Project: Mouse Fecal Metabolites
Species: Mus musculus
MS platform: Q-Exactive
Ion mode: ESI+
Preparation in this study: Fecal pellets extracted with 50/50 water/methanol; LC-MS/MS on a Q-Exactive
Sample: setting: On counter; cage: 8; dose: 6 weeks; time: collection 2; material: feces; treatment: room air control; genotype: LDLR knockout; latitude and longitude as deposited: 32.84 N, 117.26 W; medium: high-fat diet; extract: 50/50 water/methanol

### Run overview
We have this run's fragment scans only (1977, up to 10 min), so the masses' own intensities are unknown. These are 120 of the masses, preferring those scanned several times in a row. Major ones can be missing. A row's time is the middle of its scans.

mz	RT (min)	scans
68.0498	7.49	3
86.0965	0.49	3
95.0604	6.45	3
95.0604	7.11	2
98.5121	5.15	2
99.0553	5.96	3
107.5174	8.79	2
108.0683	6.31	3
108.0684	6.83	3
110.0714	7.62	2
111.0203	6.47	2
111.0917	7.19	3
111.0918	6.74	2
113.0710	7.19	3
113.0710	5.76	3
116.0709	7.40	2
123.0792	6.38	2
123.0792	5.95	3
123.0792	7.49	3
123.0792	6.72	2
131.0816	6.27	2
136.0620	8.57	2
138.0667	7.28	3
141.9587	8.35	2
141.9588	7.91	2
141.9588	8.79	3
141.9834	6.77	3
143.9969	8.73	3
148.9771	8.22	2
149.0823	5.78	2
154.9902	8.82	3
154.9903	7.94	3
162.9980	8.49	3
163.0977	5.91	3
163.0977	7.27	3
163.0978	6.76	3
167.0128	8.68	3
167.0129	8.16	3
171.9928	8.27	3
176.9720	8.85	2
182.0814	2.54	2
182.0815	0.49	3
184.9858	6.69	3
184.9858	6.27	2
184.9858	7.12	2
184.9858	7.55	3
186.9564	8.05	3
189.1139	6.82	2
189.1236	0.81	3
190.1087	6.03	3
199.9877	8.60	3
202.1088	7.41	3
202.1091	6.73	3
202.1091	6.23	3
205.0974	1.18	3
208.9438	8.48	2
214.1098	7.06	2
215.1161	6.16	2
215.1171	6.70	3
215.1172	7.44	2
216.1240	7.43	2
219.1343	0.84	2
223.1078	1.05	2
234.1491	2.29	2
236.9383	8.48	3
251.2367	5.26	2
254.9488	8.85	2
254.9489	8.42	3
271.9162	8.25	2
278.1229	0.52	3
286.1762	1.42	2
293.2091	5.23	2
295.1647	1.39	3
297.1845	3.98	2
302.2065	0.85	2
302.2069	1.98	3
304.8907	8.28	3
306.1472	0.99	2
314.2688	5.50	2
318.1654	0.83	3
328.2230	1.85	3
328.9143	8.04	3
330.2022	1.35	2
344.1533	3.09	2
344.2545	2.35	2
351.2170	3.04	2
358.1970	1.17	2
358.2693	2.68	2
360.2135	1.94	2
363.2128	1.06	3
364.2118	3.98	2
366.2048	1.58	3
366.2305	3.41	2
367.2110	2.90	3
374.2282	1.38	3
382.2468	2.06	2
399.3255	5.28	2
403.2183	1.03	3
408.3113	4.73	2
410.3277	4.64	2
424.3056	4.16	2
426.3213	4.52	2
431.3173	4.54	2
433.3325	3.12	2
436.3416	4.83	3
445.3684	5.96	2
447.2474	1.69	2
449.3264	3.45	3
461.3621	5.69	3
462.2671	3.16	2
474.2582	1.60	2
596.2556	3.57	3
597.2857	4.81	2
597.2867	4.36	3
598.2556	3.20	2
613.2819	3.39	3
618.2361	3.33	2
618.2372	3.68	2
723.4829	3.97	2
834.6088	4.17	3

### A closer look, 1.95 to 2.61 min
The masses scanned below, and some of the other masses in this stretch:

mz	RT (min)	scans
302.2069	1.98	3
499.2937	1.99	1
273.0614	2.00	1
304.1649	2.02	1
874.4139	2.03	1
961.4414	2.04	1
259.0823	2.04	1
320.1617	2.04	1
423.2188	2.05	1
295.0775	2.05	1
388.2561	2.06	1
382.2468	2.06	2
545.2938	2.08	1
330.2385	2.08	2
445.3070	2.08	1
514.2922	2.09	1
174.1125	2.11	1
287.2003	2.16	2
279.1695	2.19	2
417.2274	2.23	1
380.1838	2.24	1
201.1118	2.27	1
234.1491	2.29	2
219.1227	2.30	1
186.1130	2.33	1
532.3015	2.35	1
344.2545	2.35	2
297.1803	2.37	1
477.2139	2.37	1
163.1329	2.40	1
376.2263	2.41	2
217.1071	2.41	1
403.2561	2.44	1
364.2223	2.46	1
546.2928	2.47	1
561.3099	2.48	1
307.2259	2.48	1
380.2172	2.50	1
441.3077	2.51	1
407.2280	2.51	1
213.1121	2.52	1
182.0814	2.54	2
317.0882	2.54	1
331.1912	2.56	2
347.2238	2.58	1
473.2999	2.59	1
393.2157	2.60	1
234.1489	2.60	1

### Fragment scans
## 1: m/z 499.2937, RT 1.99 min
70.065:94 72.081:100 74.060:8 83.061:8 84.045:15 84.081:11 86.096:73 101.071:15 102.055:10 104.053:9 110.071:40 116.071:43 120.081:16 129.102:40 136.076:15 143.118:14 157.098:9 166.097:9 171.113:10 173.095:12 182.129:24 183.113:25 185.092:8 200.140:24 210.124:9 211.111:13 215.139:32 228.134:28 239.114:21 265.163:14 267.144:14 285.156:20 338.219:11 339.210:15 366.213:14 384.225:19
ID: Small ions: 120.081 C8H10N+, 116.071 C5H10NO2+, 102.055 C4H8NO2+, 101.071 C4H9N2O+, 86.096 C5H12N+, 84.081 C5H10N+, 84.045 C4H6NO+, 83.061 C4H7N2+, 74.060 C3H8NO+, 72.081 C4H10N+, 70.065 C4H8N+. Often a marker: 120.081 (phenylalanine immonium), 86.096 (leucine or isoleucine immonium), 70.065 (proline immonium); isomers are possible.

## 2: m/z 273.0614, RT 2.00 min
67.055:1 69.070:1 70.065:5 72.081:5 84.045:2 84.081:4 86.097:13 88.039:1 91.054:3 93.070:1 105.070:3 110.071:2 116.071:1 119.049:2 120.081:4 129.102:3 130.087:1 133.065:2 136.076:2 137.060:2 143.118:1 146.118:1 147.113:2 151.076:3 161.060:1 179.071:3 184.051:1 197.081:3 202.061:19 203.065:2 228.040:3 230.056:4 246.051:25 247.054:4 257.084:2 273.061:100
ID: Reads as metal adduct ion. (p = 0.66)

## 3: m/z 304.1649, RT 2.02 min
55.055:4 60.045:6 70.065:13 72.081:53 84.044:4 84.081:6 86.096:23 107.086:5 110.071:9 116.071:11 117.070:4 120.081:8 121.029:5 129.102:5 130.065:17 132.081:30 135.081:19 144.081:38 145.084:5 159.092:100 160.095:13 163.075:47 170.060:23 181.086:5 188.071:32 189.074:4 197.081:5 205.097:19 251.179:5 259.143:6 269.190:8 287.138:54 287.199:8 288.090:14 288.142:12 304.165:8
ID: Likely Val-trp, CC(C)C(N)C(=O)NC(Cc1c[nH]c2ccccc12)C(=O)O or a close isomer (C16H21N3O3, [M+H]+). (p = 0.72). Class: Carboxylic acids and derivatives.
Assigned peaks:
- 55.055 = C4H7+
- 60.045 = C2H6NO+
- 70.065 = C4H8N+
- 72.081 = C4H10N+
- 84.044 = C4H6NO+
- 84.081 = C5H10N+
- 86.096 = C5H12N+
- 107.086 = C8H11+ (loss of C8H11N3O3)
- 110.071 = C5H8N3+ (loss of C11H14O3)
- 116.071 = C5H10NO2+ (loss of C11H12N2O)
- 120.081 = C8H10N+ (loss of C8H12N2O3)
- 121.029 = C7H5O2+ (loss of C9H17N3O)
- 129.102 = C6H13N2O+ (loss of C10H9NO2)
- 130.065 = C9H8N+ (loss of C7H14N2O3)
- 132.081 = C9H10N+ (loss of C7H12N2O3)
- 135.081 = C9H11O+ (loss of C7H11N3O2)
- 144.081 = C10H10N+ (loss of C6H12N2O3)
- 159.092 = C10H11N2+ (loss of C6H11NO3)
- 163.075 = C10H11O2+ (loss of C6H11N3O)
- 170.060 = C11H8NO+ (loss of C5H14N2O2)
- 181.086 = C10H13O3+ (loss of C6H9N3)
- 188.071 = C11H10NO2+ (loss of C5H12N2O)
- 205.097 = C11H13N2O2+ (loss of C5H9NO)
- 259.143 = C15H19N2O2+ (loss of CH3NO)
- 287.138 = C16H19N2O3+ (loss of NH3)
- 304.165 = precursor

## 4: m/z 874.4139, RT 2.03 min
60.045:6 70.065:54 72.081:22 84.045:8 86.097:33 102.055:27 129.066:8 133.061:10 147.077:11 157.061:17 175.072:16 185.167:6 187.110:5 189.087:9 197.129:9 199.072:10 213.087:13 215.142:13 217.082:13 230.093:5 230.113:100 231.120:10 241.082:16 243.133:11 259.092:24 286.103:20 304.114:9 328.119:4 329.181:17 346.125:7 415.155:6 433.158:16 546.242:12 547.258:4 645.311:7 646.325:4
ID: Ion C36H60N9O16+, likely [M+H]+ of C36H59N9O16; structure open. (p = 0.89). Class: Carboxylic acids and derivatives.
Assigned peaks:
- 60.045 = C2H6NO+
- 70.065 = C4H8N+
- 72.081 = C4H10N+
- 84.045 = C4H6NO+
- 86.097 = C5H12N+
- 102.055 = C4H8NO2+
- 129.066 = C5H9N2O2+
- 133.061 = C4H9N2O3+
- 147.077 = C5H11N2O3+
- 157.061 = C6H9N2O3+
- 175.072 = C6H11N2O4+
- 189.087 = C7H13N2O4+
- 197.129 = C10H17N2O2+
- 213.087 = C9H13N2O4+
- 215.142 = C15H19O+
- 217.082 = C8H13N2O5+
- 230.093 = C12H12N3O2+
- 230.113 = C9H16N3O4+
- 231.120 = C7H15N6O3+
- 241.082 = C10H13N2O5+
- 243.133 = C11H19N2O4+
- 259.092 = C10H15N2O6+
- 286.103 = C11H16N3O6+

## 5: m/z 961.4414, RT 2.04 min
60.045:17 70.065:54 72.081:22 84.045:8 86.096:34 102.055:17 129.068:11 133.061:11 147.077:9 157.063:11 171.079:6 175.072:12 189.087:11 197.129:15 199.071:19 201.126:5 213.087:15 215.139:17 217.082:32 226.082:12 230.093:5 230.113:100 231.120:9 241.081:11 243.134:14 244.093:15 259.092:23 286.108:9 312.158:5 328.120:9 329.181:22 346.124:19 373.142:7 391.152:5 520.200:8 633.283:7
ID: [M+H]+ of C39H64N10O18; a weak lead is CCC(C)C(NC(=O)C(CCC(=O)O)NC(=O)C(CCC(=O)O)NC(=O)C(CO)NC(=O)C(CO)NC(=O)C(N)CO)C(=O)NC(C(=O)N1CCCC1C(=O)NC(CC(N)=O)C(=O)O)C(C)C or something close to it. (p = 0.52). Class: Carboxylic acids and derivatives.
Assigned peaks:
- 60.045 = C2H6NO+
- 70.065 = C4H8N+
- 72.081 = C4H10N+
- 84.045 = C4H6NO+
- 86.096 = C5H12N+
- 102.055 = C4H8NO2+
- 133.061 = C4H9N2O3+
- 147.077 = C5H11N2O3+
- 157.063 = C9H7N3+•
- 189.087 = C7H13N2O4+
- 197.129 = C10H17N2O2+
- 199.071 = C8H11N2O4+
- 215.139 = C10H19N2O3+
- 217.082 = C8H13N2O5+
- 230.093 = C12H12N3O2+
- 230.113 = C9H16N3O4+
- 231.120 = C7H15N6O3+
- 241.081 = C10H13N2O5+
- 243.134 = C11H19N2O4+
- 259.092 = C10H15N2O6+
Structure candidates for C39H64N10O18 [M+H]+, most likely first:
- CCC(C)C(NC(=O)C(CCC(=O)O)NC(=O)C(CCC(=O)O)NC(=O)C(CO)NC(=O)C(CO)NC(=O)C(N)CO)C(=O)NC(C(=O)N1CCCC1C(=O)NC(CC(N)=O)C(=O)O)C(C)C (12%)
- CC(C)CC(NC(=O)C(CCC(=O)O)NC(=O)C(CCC(=O)O)NC(=O)C(CO)NC(=O)C(CO)NC(=O)C(N)CO)C(=O)NC(C(=O)N1CCCC1C(=O)NC(CC(N)=O)C(=O)O)C(C)C (in silico) (3%)
- something else (85%)

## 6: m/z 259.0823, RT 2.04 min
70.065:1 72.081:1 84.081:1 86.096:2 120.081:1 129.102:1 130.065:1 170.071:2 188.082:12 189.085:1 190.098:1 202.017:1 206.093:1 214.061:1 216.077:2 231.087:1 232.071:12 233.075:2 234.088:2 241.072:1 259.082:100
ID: Ion C12H11N4O3+, likely [M+H]+ of C12H10N4O3; structure open. (p = 0.85). Class: Pteridines and derivatives.
Assigned peaks:
- 130.065 = C9H8N+ (loss of C3H3N3O3)
- 170.071 = C10H8N3+ (loss of C2H3NO3)
- 188.082 = C10H10N3O+ (loss of C2HNO2)
- 214.061 = C11H8N3O2+ (loss of CH3NO)
- 216.077 = C11H10N3O2+ (loss of HNCO)
- 231.087 = C11H11N4O2+ (loss of CO)
- 232.071 = C11H10N3O3+ (loss of HCN)
- 241.072 = C12H9N4O2+ (loss of H2O)
- 259.082 = precursor
Structure candidates for C12H10N4O3 [M+H]+, most likely first:
- 11-hydroxylumichrome, Cc1cc2nc3[nH]c(=O)[nH]c(=O)c3nc2cc1CO (17%)
- 8-methoxy-7-methyl-1H-benzo[g]pteridine-2,4-dione, COc1cc2nc3[nH]c(=O)[nH]c(=O)c3nc2cc1C (4%)
- 8-(hydroxymethyl)-7-methyl-1H-benzo[g]pteridine-2,4-dione, Cc1cc2nc3c(=O)[nH]c(=O)nc-3[nH]c2cc1CO (in silico) (3%)
- something else (76%)

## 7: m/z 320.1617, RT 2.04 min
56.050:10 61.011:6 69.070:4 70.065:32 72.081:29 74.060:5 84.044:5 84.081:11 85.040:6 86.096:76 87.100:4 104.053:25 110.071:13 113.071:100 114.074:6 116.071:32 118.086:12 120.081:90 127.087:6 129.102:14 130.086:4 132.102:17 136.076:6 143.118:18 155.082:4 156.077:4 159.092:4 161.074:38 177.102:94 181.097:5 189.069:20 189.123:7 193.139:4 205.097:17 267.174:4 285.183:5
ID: Ion C13H26N3O4S+, likely [M+H]+ of C13H25N3O4S; structure open. (p = 0.74).
Assigned peaks:
- 56.050 = C3H6N+
- 61.011 = C2H5S+
- 69.070 = C5H9+
- 70.065 = C4H8N+
- 72.081 = C4H10N+
- 74.060 = C3H8NO+
- 84.044 = C4H6NO+
- 84.081 = C5H10N+
- 85.040 = C3H5N2O+
- 86.096 = C5H12N+
- 104.053 = C4H10NS+
- 110.071 = C5H8N3+
- 113.071 = C5H9N2O+
- 116.071 = C5H10NO2+
- 118.086 = C5H12NO2+
- 120.081 = C8H10N+
- 127.087 = C6H11N2O+ (loss of C7H15NO3S)
- 129.102 = C6H13N2O+ (loss of C7H13NO3S)
- 132.102 = C6H14NO2+ (loss of C7H12N2O2S)
- 136.076 = C8H10NO+
- 143.118 = C7H15N2O+ (loss of C6H11NO3S)
- 161.074 = C6H13N2OS+ (loss of C7H13NO3)
- 177.102 = C10H13N2O+
- 181.097 = C9H13N2O2+
- 189.069 = C7H13N2O2S+ (loss of C6H13NO2)
- 189.123 = C8H17N2O3+ (loss of C5H9NOS)
- 205.097 = C11H13N2O2+

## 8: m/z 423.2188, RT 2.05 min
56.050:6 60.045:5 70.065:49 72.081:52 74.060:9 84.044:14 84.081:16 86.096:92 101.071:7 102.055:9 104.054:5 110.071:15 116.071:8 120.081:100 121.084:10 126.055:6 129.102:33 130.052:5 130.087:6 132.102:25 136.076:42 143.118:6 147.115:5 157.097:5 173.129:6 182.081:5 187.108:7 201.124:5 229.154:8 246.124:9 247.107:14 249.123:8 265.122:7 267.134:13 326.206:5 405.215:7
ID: Small ions: 143.118 C7H15N2O+, 136.076 C8H10NO+, 130.087 C6H12NO2+, 120.081 C8H10N+, 116.071 C5H10NO2+, 102.055 C4H8NO2+, 101.071 C4H9N2O+, 86.096 C5H12N+, 84.081 C5H10N+, 84.044 C4H6NO+, 74.060 C3H8NO+, 72.081 C4H10N+, 70.065 C4H8N+, 60.045 C2H6NO+, 56.050 C3H6N+. Often a marker: 136.076 (tyrosine immonium), 120.081 (phenylalanine immonium), 86.096 (leucine or isoleucine immonium); isomers are possible.

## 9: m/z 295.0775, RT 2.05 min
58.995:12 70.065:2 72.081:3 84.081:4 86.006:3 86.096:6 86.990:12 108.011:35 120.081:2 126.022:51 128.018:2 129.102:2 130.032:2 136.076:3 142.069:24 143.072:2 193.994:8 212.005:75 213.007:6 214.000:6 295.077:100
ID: Ion C10H19N2O4S2+, likely [M+H]+ of C10H18N2O4S2; structure open. (p = 0.81). Class: Carboxylic acids and derivatives.
Assigned peaks:
- 58.995 = C2H3S+
- 84.081 = C5H10N+
- 86.096 = C5H12N+
- 86.990 = C3H3OS+
- 108.011 = C2H6NO2S+ (loss of C8H13NO2S)
- 126.022 = C2H8NO3S+ (loss of C8H11NOS)
- 142.069 = C7H12NS+ (loss of C3H7NO4S)
- 193.994 = C5H8NO3S2+ (loss of C5H11NO)
- 212.005 = C5H10NO4S2+ (loss of C5H9N)
- 214.000 = C8H8NO2S2+
- 295.077 = precursor
Structure candidates for C10H18N2O4S2 [M+H]+, most likely first:
- CCC(C)C1=NC(C(=O)NCCS(=O)(=O)O)CS1 (48%)
- something else (52%)

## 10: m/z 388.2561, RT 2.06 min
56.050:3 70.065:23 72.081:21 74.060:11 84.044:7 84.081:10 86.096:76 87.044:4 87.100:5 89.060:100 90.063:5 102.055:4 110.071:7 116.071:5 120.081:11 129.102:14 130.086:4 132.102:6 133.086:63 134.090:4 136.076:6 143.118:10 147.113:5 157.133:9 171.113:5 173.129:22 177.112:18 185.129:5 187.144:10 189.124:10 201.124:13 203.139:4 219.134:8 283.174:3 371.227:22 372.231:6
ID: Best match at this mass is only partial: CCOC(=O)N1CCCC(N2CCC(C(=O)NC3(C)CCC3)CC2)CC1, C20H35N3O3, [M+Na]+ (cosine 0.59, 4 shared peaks). Small ions: 120.081 C8H10N+, 116.071 C5H10NO2+, 89.060 C4H9O2+, 86.096 C5H12N+, 84.081 C5H10N+, 84.044 C4H6NO+, 74.060 C3H8NO+, 72.081 C4H10N+, 70.065 C4H8N+. Often a marker: 89.060 (polyethylene glycol unit), 86.096 (leucine or isoleucine immonium), 70.065 (proline immonium); isomers are possible.

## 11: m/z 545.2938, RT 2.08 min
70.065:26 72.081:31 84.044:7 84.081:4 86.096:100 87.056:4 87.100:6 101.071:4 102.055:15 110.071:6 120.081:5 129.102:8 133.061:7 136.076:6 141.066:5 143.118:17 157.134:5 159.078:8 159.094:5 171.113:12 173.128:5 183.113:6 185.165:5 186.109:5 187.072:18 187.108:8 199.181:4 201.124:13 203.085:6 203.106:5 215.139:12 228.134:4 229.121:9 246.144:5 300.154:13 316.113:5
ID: Small ions: 141.066 C6H9N2O2+, 120.081 C8H10N+, 102.055 C4H8NO2+, 86.096 C5H12N+, 84.044 C4H6NO+, 72.081 C4H10N+, 70.065 C4H8N+. Often a marker: 86.096 (leucine or isoleucine immonium), 70.065 (proline immonium); isomers are possible.

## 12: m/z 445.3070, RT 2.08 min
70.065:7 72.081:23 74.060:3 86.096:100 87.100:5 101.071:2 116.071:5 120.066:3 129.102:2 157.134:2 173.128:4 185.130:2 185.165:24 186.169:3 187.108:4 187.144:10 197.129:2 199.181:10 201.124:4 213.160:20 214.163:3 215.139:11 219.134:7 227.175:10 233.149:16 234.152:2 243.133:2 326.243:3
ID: Ranked ion formulas (unconfirmed): C26H41N2O4+, score 0.23. Small ions: 116.071 C5H10NO2+, 86.096 C5H12N+, 72.081 C4H10N+, 70.065 C4H8N+. Often a marker: 86.096 (leucine or isoleucine immonium); isomers are possible.

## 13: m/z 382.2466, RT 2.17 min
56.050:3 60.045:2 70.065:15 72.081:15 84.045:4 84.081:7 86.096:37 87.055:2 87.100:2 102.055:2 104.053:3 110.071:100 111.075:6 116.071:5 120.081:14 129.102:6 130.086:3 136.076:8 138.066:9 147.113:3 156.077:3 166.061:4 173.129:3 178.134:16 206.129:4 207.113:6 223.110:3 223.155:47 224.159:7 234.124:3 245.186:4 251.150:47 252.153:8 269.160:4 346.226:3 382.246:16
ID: Level 3: related to the [M+H]+ ion of Histidinyl-Leucine, CC(C)CC(NC(=O)C(N)Cc1c[nH]cn1)C(=O)O, with +C6H11NO (+113.0841 Da). Likely C18H31N5O4, observed as [M+H]+. Reads as a leucine or isoleucine residue added. The link is tentative.
Assigned peaks:
- 70.065 = C4H8N+
- 72.081 = C4H10N+
- 84.045 = C4H6NO+
- 84.081 = C5H10N+
- 86.096 = C5H12N+
- 110.071 = C5H8N3+
- 116.071 = C5H10NO2+
- 120.081 = C8H10N+
- 129.102 = C6H13N2O+
- 130.086 = C6H12NO2+
- 136.076 = C8H10NO+
- 138.066 = C6H8N3O+
- 156.077 = C6H10N3O2+
- 166.061 = C7H8N3O2+
- 178.134 = C10H16N3+
- 206.129 = C11H16N3O+ (loss of C7H16N2O3)
- 223.155 = C11H19N4O+ (loss of C7H13NO3)
- 251.150 = C12H19N4O2+ (loss of C6H13NO2)
- 269.160 = C12H21N4O3+ (loss of C6H11NO)
- 382.246 = precursor

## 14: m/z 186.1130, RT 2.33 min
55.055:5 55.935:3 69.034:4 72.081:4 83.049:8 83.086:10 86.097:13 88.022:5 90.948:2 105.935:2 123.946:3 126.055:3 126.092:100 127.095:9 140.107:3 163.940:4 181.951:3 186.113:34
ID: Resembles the [M+H]+ spectrum of Levetiracetam acid (CCC(C(=O)O)N1CCCC1=O, m/z 172.0968); the precursor differs by +CH2. That gives C9H15NO3 ([M+H]+). The formula is firmer than the structure.
Assigned peaks:
- 55.055 = C4H7+ (loss of C5H9NO3)
- 69.034 = C4H5O+ (loss of C5H11NO2)
- 72.081 = C4H10N+ (loss of C5H6O3)
- 83.049 = C5H7O+ (loss of C4H9NO2)
- 126.092 = C7H12NO+ (loss of C2H4O2)
- 140.107 = C8H14NO+ (loss of CH2O2)
- 186.113 = precursor

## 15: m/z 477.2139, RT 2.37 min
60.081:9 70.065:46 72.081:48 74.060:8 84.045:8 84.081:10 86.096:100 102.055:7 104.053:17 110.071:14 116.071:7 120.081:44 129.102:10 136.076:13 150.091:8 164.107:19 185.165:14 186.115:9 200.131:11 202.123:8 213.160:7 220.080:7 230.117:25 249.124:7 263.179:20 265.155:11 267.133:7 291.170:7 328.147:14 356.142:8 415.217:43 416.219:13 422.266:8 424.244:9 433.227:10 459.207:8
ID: Ranked ion formulas (unconfirmed): C23H30FN4O6+, score 0.10. Precursor loses CO2 to 433.227. Small ions: 136.076 C8H10NO+, 120.081 C8H10N+, 116.071 C5H10NO2+, 102.055 C4H8NO2+, 86.096 C5H12N+, 84.081 C5H10N+, 84.045 C4H6NO+, 74.060 C3H8NO+, 72.081 C4H10N+, 70.065 C4H8N+, 60.081 C3H10N+. Often a marker: 120.081 (phenylalanine immonium), 86.096 (leucine or isoleucine immonium), 70.065 (proline immonium); isomers are possible.

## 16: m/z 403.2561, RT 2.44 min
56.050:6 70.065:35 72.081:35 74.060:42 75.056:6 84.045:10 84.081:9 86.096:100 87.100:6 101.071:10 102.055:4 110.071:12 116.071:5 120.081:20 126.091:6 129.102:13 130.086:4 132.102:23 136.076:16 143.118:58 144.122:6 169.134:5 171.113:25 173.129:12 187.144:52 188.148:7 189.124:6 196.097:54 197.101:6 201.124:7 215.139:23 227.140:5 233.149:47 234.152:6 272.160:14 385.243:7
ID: Ion C18H35N4O6+, likely [M+H]+ of C18H34N4O6; structure open. (p = 0.99).
Assigned peaks:
- 56.050 = C3H6N+
- 70.065 = C4H8N+
- 72.081 = C4H10N+
- 74.060 = C3H8NO+
- 75.056 = C2H7N2O+
- 84.045 = C4H6NO+
- 84.081 = C5H10N+
- 86.096 = C5H12N+
- 101.071 = C4H9N2O+
- 102.055 = C4H8NO2+
- 110.071 = C5H8N3+
- 116.071 = C5H10NO2+
- 120.081 = C8H10N+
- 126.091 = C7H12NO+
- 129.102 = C6H13N2O+
- 130.086 = C6H12NO2+
- 132.102 = C6H14NO2+
- 136.076 = C8H10NO+
- 143.118 = C7H15N2O+
- 169.134 = C9H17N2O+
- 171.113 = C8H15N2O2+
- 173.129 = C8H17N2O2+
- 187.144 = C9H19N2O2+
- 189.124 = C8H17N2O3+
- 196.097 = C10H14NO3+
- 201.124 = C9H17N2O3+
- 215.139 = C10H19N2O3+ (loss of C8H16N2O3)
- 227.140 = C11H19N2O3+ (loss of C7H16N2O3)
- 233.149 = C10H21N2O4+ (loss of C8H14N2O2)
- 272.160 = C12H22N3O4+ (loss of C6H13NO2)
- 385.243 = C18H33N4O5+ (loss of H2O)

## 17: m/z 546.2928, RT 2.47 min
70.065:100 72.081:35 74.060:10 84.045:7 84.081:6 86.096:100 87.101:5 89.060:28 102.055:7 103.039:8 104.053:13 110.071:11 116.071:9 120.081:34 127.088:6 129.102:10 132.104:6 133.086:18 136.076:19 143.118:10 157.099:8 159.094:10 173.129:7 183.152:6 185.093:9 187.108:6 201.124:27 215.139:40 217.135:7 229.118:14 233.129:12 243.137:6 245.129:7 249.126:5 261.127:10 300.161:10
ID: Ion C27H40N5O7+, likely [M+H]+ of C27H39N5O7; structure open. (p = 0.94). Class: Polypeptides.
Assigned peaks:
- 70.065 = C4H8N+
- 72.081 = C4H10N+
- 74.060 = C3H8NO+
- 84.045 = C4H6NO+
- 84.081 = C5H10N+
- 86.096 = C5H12N+
- 102.055 = C4H8NO2+
- 103.039 = C4H7O3+
- 110.071 = C5H8N3+
- 116.071 = C5H10NO2+
- 120.081 = C8H10N+
- 129.102 = C6H13N2O+
- 136.076 = C8H10NO+
- 143.118 = C7H15N2O+
- 173.129 = C8H17N2O2+
- 185.093 = C8H13N2O3+
- 187.108 = C8H15N2O3+
- 201.124 = C9H17N2O3+
- 215.139 = C10H19N2O3+
- 217.135 = C13H17N2O+
- 229.118 = C10H17N2O4+
- 233.129 = C13H17N2O2+
- 243.137 = C16H19O2+
- 245.129 = C14H17N2O2+
- 261.127 = C19H17O+
- 300.161 = C18H22NO3+
Structure candidates for C27H39N5O7 [M+H]+, most likely first:
- CC(C)C(NC(=O)C1CCCN1C(=O)C(CO)NC(=O)C1CCCN1C(=O)C(N)Cc1ccccc1)C(=O)O (in silico) (22%)
- something else (78%)

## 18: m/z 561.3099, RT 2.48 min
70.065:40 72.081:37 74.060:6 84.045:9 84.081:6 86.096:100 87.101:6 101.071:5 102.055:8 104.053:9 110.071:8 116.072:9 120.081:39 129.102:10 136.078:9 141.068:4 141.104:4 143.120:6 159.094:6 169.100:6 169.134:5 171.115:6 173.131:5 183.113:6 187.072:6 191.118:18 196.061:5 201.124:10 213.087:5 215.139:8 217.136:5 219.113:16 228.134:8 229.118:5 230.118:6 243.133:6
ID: Small ions: 120.081 C8H10N+, 102.055 C4H8NO2+, 86.096 C5H12N+, 84.081 C5H10N+, 84.045 C4H6NO+, 74.060 C3H8NO+, 72.081 C4H10N+, 70.065 C4H8N+. Often a marker: 120.081 (phenylalanine immonium), 86.096 (leucine or isoleucine immonium), 70.065 (proline immonium); isomers are possible.

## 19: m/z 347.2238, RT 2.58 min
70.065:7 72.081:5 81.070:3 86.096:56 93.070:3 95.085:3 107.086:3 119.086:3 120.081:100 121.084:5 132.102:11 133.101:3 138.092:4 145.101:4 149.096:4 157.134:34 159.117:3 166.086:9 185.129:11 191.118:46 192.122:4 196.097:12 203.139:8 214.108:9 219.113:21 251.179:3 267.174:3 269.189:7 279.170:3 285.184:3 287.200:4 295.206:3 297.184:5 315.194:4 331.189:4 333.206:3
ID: Small ions: 132.102 C6H14NO2+, 120.081 C8H10N+, 86.096 C5H12N+, 72.081 C4H10N+, 70.065 C4H8N+. Often a marker: 120.081 (phenylalanine immonium), 86.096 (leucine or isoleucine immonium); isomers are possible.

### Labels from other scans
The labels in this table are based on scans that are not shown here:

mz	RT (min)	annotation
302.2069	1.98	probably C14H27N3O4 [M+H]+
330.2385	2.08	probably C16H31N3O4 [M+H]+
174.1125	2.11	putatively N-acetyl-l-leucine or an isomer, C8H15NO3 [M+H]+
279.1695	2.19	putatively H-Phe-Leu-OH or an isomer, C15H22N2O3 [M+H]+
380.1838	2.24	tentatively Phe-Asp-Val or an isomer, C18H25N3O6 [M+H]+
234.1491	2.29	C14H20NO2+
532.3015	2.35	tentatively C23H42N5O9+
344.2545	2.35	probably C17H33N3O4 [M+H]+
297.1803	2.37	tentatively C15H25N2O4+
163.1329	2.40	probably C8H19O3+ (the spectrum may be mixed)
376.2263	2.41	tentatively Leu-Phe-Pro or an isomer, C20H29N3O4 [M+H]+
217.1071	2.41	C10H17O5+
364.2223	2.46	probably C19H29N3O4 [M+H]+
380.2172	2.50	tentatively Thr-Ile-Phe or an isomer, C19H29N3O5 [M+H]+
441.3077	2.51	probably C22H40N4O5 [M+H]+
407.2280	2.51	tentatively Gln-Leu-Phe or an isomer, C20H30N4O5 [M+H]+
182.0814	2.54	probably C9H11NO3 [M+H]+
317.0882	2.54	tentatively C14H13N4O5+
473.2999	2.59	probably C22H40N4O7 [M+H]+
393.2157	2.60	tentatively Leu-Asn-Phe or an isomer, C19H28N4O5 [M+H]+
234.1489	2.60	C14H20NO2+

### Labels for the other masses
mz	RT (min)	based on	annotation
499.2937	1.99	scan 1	unlabelled
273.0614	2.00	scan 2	probably a metal adduct ion
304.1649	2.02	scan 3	likely Val-trp or an isomer, C16H21N3O3 [M+H]+
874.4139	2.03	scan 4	probably C36H59N9O16 [M+H]+
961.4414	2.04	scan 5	tentatively CCC(C)C(NC(=O)C(CCC(=O)O)NC(=O)C(CCC(=O)O)NC(=O)C(CO)NC(=O)C(CO)NC(=O)C(N)CO)C(=O)NC(C(=O)N1CCCC1C(=O)NC(CC(N)=O)C(=O)O)C(C)C or an isomer, C39H64N10O18 [M+H]+
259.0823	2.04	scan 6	probably C12H10N4O3 [M+H]+
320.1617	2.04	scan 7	probably C13H25N3O4S [M+H]+
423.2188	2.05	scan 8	unlabelled
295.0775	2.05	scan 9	probably C10H18N2O4S2 [M+H]+
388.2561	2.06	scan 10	unlabelled
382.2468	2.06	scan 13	probably C18H31N5O4 [M+H]+
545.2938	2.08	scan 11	unlabelled
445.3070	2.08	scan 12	unlabelled
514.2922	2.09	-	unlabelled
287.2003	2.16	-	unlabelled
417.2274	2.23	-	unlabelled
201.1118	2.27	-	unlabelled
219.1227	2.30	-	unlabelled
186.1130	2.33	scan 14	probably C9H15NO3 [M+H]+
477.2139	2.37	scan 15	unlabelled
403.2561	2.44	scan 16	probably C18H34N4O6 [M+H]+
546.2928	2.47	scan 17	probably C27H39N5O7 [M+H]+
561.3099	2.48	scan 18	unlabelled
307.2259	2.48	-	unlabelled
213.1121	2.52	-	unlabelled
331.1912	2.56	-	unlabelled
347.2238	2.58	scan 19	unlabelled